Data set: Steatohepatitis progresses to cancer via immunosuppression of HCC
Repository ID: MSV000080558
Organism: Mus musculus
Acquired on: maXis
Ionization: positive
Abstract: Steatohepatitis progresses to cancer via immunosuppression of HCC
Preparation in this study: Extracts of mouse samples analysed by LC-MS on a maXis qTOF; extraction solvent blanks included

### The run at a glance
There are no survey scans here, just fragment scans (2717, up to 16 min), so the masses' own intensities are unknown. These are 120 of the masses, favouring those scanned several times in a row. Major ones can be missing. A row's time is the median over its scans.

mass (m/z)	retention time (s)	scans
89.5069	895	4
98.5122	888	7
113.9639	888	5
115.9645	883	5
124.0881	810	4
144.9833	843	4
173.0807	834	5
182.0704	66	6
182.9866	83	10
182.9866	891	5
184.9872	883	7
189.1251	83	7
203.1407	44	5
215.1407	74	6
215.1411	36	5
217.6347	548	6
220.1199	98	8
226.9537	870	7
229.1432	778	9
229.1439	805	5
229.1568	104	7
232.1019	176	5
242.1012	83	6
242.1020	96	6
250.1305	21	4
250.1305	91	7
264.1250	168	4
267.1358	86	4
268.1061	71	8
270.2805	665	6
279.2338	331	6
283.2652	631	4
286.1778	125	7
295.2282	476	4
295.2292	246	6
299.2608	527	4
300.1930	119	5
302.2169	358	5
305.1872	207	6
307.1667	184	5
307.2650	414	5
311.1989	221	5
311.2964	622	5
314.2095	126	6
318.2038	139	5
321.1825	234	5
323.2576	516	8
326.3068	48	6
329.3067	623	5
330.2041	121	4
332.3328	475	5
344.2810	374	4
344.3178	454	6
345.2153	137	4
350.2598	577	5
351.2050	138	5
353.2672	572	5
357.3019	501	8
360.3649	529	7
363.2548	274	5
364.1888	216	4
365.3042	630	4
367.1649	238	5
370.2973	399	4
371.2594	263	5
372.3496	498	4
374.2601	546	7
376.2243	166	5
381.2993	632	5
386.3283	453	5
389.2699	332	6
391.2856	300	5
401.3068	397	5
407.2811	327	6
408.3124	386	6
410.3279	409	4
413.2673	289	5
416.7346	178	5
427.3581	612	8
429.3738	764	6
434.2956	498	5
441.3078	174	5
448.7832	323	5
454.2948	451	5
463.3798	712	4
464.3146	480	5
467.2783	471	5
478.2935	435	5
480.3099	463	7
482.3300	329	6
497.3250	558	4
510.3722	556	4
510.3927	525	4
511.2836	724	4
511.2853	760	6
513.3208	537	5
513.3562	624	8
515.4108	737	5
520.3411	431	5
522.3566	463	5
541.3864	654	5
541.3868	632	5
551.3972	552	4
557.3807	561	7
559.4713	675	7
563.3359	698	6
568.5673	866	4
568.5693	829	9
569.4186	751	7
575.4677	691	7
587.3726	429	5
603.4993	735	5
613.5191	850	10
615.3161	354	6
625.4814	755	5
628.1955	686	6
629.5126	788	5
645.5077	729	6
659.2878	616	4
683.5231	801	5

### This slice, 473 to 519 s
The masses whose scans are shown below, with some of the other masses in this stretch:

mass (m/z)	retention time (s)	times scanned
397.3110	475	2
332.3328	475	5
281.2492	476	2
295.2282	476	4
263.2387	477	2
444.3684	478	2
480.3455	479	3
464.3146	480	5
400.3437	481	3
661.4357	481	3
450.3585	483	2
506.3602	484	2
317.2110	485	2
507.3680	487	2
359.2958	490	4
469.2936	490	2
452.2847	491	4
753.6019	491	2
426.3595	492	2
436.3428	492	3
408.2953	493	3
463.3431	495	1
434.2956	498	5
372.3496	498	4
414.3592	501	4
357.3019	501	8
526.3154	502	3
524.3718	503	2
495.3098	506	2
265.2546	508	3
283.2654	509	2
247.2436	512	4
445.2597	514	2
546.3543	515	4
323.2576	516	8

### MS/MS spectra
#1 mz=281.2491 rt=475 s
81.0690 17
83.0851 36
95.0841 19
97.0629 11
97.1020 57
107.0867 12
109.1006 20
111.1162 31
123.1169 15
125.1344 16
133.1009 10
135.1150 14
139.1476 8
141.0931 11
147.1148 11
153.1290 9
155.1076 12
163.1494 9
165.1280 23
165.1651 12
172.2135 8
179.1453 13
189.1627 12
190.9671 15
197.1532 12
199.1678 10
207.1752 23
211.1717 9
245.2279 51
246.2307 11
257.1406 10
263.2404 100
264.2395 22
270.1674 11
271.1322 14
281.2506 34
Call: Tentatively the lipid FA 18:2 (C18H32O2, [M+H]+). Estimated probability 0.53.
Assigned peaks:
281.2506 C18H33O2+ (precursor)
263.2404 C18H31O+ loss of H2O
245.2279 C18H29+ loss of 2 H2O
211.1717 C13H23O2+ loss of C5H10
207.1752 C14H23O+ loss of C4H10O
197.1532 C12H21O2+ loss of C6H12
179.1453 C12H19O+
165.1651 C12H21+
165.1280 C11H17O+
163.1494 C12H19+
155.1076 C9H15O2+
153.1290 C10H17O+
141.0931 C8H13O2+
139.1476 C10H19+
133.1009 C10H13+
125.1344 C9H17+
123.1169 C9H15+
111.1162 C8H15+
109.1006 C8H13+
107.0867 C8H11+
97.1020 C7H13+
83.0851 C6H11+
81.0690 C6H9+

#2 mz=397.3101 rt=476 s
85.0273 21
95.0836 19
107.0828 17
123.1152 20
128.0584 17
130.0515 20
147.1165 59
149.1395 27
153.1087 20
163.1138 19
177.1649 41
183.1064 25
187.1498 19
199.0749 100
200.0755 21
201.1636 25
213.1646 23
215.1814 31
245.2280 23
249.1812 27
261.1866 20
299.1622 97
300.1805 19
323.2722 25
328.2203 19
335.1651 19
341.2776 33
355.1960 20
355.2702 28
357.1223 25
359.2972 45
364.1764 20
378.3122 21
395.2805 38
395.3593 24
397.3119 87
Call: The ion is C27H41O2+. This scan alone may not settle the call. Much of the strong signal is not assigned to this ion.

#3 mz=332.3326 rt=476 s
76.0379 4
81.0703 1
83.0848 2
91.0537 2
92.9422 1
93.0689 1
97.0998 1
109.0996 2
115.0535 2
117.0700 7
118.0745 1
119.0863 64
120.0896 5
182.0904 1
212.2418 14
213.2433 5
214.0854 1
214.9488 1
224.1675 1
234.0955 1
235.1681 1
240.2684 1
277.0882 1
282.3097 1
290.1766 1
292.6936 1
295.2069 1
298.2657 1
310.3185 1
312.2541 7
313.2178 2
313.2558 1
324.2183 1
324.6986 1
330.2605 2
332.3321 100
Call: [M]+ of C23H42N; a weak lead is dodecyl-[(4-ethylphenyl)methyl]-dimethylazanium, CCCCCCCCCCCC[N+](C)(C)Cc1ccc(CC)cc1 or something close to it. Estimated probability 0.65. Likely class: Benzene and substituted derivatives.
Assigned peaks:
332.3321 C23H42N+ (precursor)
119.0863 C9H11+
117.0700 C9H9+

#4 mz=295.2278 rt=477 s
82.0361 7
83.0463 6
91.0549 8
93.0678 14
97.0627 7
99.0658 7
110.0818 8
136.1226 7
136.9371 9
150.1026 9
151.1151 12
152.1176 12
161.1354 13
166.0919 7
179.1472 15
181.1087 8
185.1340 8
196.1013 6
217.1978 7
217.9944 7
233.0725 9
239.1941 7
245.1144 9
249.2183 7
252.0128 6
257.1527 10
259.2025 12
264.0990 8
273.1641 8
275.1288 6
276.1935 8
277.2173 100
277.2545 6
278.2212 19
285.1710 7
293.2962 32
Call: The ion is C18H31O3+.

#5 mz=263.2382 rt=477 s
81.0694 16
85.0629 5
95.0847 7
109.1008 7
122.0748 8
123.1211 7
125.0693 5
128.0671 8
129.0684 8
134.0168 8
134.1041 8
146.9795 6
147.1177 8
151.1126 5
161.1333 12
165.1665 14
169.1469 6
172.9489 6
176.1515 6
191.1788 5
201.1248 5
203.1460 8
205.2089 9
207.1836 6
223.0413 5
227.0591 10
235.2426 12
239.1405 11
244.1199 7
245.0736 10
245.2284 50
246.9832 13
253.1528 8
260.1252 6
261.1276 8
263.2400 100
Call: The ion is C18H31O+.

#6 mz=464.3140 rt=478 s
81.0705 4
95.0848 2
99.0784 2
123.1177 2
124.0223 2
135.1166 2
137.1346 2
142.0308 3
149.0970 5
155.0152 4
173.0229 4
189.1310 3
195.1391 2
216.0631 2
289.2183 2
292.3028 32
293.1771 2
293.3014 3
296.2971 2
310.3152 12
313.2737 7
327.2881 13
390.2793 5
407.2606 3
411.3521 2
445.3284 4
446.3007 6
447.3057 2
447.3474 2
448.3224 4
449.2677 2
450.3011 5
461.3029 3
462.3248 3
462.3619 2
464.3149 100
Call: Tentatively the lipid LPE O-18:2 (C23H46NO6P, [M+H]+). Estimated probability 0.58.
Assigned peaks:
464.3149 C23H47NO6P+ (precursor)
450.3011 C22H45NO6P+ loss of CH2
390.2793 C20H41NO4P+ loss of C3H6O2
313.2737 C19H37O3+
296.2971 C19H38NO+
292.3028 C20H38N+
216.0631 C5H15NO6P+
195.1391 C12H19O2+
149.0970 C10H13O+
137.1346 C10H17+
135.1166 C10H15+
123.1177 C9H15+
95.0848 C7H11+
81.0705 C6H9+

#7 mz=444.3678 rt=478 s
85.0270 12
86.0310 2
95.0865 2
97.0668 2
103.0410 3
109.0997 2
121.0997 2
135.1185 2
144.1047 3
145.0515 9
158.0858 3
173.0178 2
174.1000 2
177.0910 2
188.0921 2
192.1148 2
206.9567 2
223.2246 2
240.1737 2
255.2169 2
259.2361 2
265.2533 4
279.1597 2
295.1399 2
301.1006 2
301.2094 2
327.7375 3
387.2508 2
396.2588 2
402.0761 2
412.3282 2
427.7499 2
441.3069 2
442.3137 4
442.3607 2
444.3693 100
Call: Tentative composition C25H50NO5+. This scan alone may not settle the call.

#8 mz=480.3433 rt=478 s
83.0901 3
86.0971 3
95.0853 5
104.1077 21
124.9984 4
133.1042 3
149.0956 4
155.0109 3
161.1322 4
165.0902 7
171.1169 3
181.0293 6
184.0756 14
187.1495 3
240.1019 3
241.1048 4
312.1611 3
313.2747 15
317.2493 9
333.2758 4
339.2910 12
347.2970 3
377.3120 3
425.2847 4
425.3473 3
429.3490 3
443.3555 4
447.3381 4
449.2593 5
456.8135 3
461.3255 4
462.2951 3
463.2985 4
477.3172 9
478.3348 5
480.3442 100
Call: Likely the lipid LPC O-16:1 (C24H50NO6P, [M+H]+). This scan alone may not settle the call. Estimated probability 0.70.
Assigned peaks:
480.3442 C24H51NO6P+ (precursor)
347.2970 C23H39O2+
339.2910 C21H39O3+
317.2493 C21H33O2+
313.2747 C19H37O3+
312.1611 C12H27NO6P+
187.1495 C14H19+
171.1169 C13H15+
161.1322 C12H17+
155.0109 C3H8O5P+
149.0956 C10H13O+
104.1077 C5H14NO+
95.0853 C7H11+
86.0971 C5H12N+

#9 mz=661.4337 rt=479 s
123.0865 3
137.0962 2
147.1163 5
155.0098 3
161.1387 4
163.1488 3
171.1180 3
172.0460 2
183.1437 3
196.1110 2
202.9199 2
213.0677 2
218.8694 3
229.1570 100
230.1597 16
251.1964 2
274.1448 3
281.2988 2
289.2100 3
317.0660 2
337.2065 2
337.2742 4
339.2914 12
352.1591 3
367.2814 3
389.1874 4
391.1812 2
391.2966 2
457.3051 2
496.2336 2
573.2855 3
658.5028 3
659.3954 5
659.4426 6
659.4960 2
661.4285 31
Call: Tentative composition C36H61N4O5S+. This scan alone may not settle the call. Estimated probability 0.65.
Assigned peaks:
339.2914 C21H39O3+
229.1570 C11H21N2O3+
147.1163 C11H15+

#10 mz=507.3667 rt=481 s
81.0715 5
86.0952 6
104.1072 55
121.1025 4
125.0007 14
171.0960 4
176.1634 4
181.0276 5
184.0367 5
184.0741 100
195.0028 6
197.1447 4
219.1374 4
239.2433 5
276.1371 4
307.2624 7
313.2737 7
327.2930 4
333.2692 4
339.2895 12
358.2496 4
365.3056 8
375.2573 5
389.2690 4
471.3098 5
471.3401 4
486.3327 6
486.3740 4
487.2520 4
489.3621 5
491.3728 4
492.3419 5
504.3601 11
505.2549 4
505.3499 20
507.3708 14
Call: Likely the lipid LPC O-18:2 (C26H52NO6P, [M+H]+). What was isolated is the M+1 isotope of that ion. Estimated probability 0.83.

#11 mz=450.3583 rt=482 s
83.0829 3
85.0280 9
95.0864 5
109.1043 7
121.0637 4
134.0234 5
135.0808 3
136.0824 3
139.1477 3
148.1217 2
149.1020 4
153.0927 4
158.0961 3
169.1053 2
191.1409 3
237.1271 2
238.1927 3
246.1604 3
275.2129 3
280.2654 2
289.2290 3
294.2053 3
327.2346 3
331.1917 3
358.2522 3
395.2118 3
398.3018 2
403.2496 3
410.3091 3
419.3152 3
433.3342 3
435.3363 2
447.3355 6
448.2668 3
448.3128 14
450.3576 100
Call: Tentative composition C27H48NO4+. This scan alone may not settle the call.

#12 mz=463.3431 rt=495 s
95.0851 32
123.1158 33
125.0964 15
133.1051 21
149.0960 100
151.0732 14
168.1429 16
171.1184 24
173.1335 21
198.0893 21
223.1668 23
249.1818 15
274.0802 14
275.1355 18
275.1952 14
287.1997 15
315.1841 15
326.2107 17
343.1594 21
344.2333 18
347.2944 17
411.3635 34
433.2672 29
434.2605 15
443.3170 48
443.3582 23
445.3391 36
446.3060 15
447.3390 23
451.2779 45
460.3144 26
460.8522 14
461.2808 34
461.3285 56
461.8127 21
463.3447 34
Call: Tentative composition C28H47O5+.

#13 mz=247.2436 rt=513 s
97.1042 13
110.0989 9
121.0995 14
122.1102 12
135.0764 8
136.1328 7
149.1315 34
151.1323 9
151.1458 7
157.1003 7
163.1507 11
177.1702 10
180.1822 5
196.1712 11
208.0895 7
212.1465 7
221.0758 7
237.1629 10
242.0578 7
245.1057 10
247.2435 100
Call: The ion is C18H31+. This scan alone may not settle the call.

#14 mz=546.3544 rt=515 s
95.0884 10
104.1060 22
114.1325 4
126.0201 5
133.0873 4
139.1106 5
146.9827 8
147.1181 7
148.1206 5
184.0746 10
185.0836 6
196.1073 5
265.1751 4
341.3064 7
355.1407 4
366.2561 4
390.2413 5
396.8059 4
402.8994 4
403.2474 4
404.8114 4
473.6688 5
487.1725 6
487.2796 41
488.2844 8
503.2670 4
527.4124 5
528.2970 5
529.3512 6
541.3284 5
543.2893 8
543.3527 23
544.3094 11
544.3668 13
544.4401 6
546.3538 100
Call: Likely the lipid LPC 18:0 (C26H54NO7P, [M+Na]+).

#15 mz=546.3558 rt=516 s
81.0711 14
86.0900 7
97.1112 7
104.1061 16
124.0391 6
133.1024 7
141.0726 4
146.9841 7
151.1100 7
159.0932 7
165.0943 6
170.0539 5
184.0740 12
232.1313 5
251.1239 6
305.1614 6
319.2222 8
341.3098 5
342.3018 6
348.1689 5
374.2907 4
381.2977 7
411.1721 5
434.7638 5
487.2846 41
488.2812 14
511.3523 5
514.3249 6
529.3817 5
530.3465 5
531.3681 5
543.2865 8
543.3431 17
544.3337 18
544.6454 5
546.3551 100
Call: Tentatively the lipid LPC 18:0 or its isomer PC O-18:0 (C26H54NO7P, [M+Na]+). Estimated probability 0.56.
Assigned peaks:
546.3551 C26H54NNaO7P+ (precursor)
514.3249 C25H50NNaO6P+ loss of CH4O
488.2812 C22H44NNaO7P+ loss of C4H10
487.2846 C23H45NaO7P+ loss of C3H9N
381.2977 C21H42NaO4+
342.3018 C20H40NO3+
151.1100 C8H16NaO+
146.9841 C4H4O4P+
133.1024 C10H13+
104.1061 C5H14NO+
81.0711 C6H9+

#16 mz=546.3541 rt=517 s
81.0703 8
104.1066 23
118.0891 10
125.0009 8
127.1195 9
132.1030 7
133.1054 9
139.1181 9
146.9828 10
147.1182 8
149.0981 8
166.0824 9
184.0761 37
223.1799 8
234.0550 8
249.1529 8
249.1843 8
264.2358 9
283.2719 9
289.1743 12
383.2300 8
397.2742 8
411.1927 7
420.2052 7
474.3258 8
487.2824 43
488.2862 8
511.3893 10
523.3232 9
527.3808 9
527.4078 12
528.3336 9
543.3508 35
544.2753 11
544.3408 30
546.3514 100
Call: Tentatively the lipid LPC 18:0 or its isomer PC O-18:0 (C26H54NO7P, [M+Na]+).

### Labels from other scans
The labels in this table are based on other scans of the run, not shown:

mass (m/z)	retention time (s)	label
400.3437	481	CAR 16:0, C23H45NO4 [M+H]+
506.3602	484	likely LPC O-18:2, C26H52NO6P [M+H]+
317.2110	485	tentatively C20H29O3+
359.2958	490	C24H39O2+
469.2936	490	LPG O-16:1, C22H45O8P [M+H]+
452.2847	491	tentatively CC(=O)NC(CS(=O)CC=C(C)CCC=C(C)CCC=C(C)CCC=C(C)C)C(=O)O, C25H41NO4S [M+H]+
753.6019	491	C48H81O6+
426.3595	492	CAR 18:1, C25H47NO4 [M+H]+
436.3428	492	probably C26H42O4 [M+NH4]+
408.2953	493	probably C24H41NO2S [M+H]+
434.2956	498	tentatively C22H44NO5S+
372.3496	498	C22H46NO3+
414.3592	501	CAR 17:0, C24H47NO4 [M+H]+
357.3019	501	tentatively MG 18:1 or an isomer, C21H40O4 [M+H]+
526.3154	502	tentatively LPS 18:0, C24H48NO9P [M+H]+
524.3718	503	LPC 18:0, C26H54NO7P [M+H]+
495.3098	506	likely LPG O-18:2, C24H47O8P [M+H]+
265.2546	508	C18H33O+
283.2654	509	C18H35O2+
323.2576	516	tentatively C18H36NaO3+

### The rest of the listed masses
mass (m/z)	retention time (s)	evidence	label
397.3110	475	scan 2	probably C27H41O2+ (the spectrum may be mixed)
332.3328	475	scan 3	tentatively dodecyl-[(4-ethylphenyl)methyl]-dimethylazanium or an isomer, C23H42N [M]+, usually a lab contaminant
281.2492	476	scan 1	tentatively FA 18:2, C18H32O2 [M+H]+
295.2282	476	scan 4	probably C18H31O3+
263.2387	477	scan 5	probably C18H31O+
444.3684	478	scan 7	tentatively C25H50NO5+
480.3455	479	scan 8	likely LPC O-16:1, C24H50NO6P [M+H]+
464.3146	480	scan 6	tentatively LPE O-18:2, C23H46NO6P [M+H]+
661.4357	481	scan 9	tentatively C36H61N4O5S+
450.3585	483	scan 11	tentatively C27H48NO4+
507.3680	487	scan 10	perhaps an isotope peak of C26H53NO6P+
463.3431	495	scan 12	tentatively C28H47O5+
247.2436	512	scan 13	probably C18H31+
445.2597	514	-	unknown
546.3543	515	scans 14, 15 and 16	likely LPC 18:0, C26H54NO7P [M+Na]+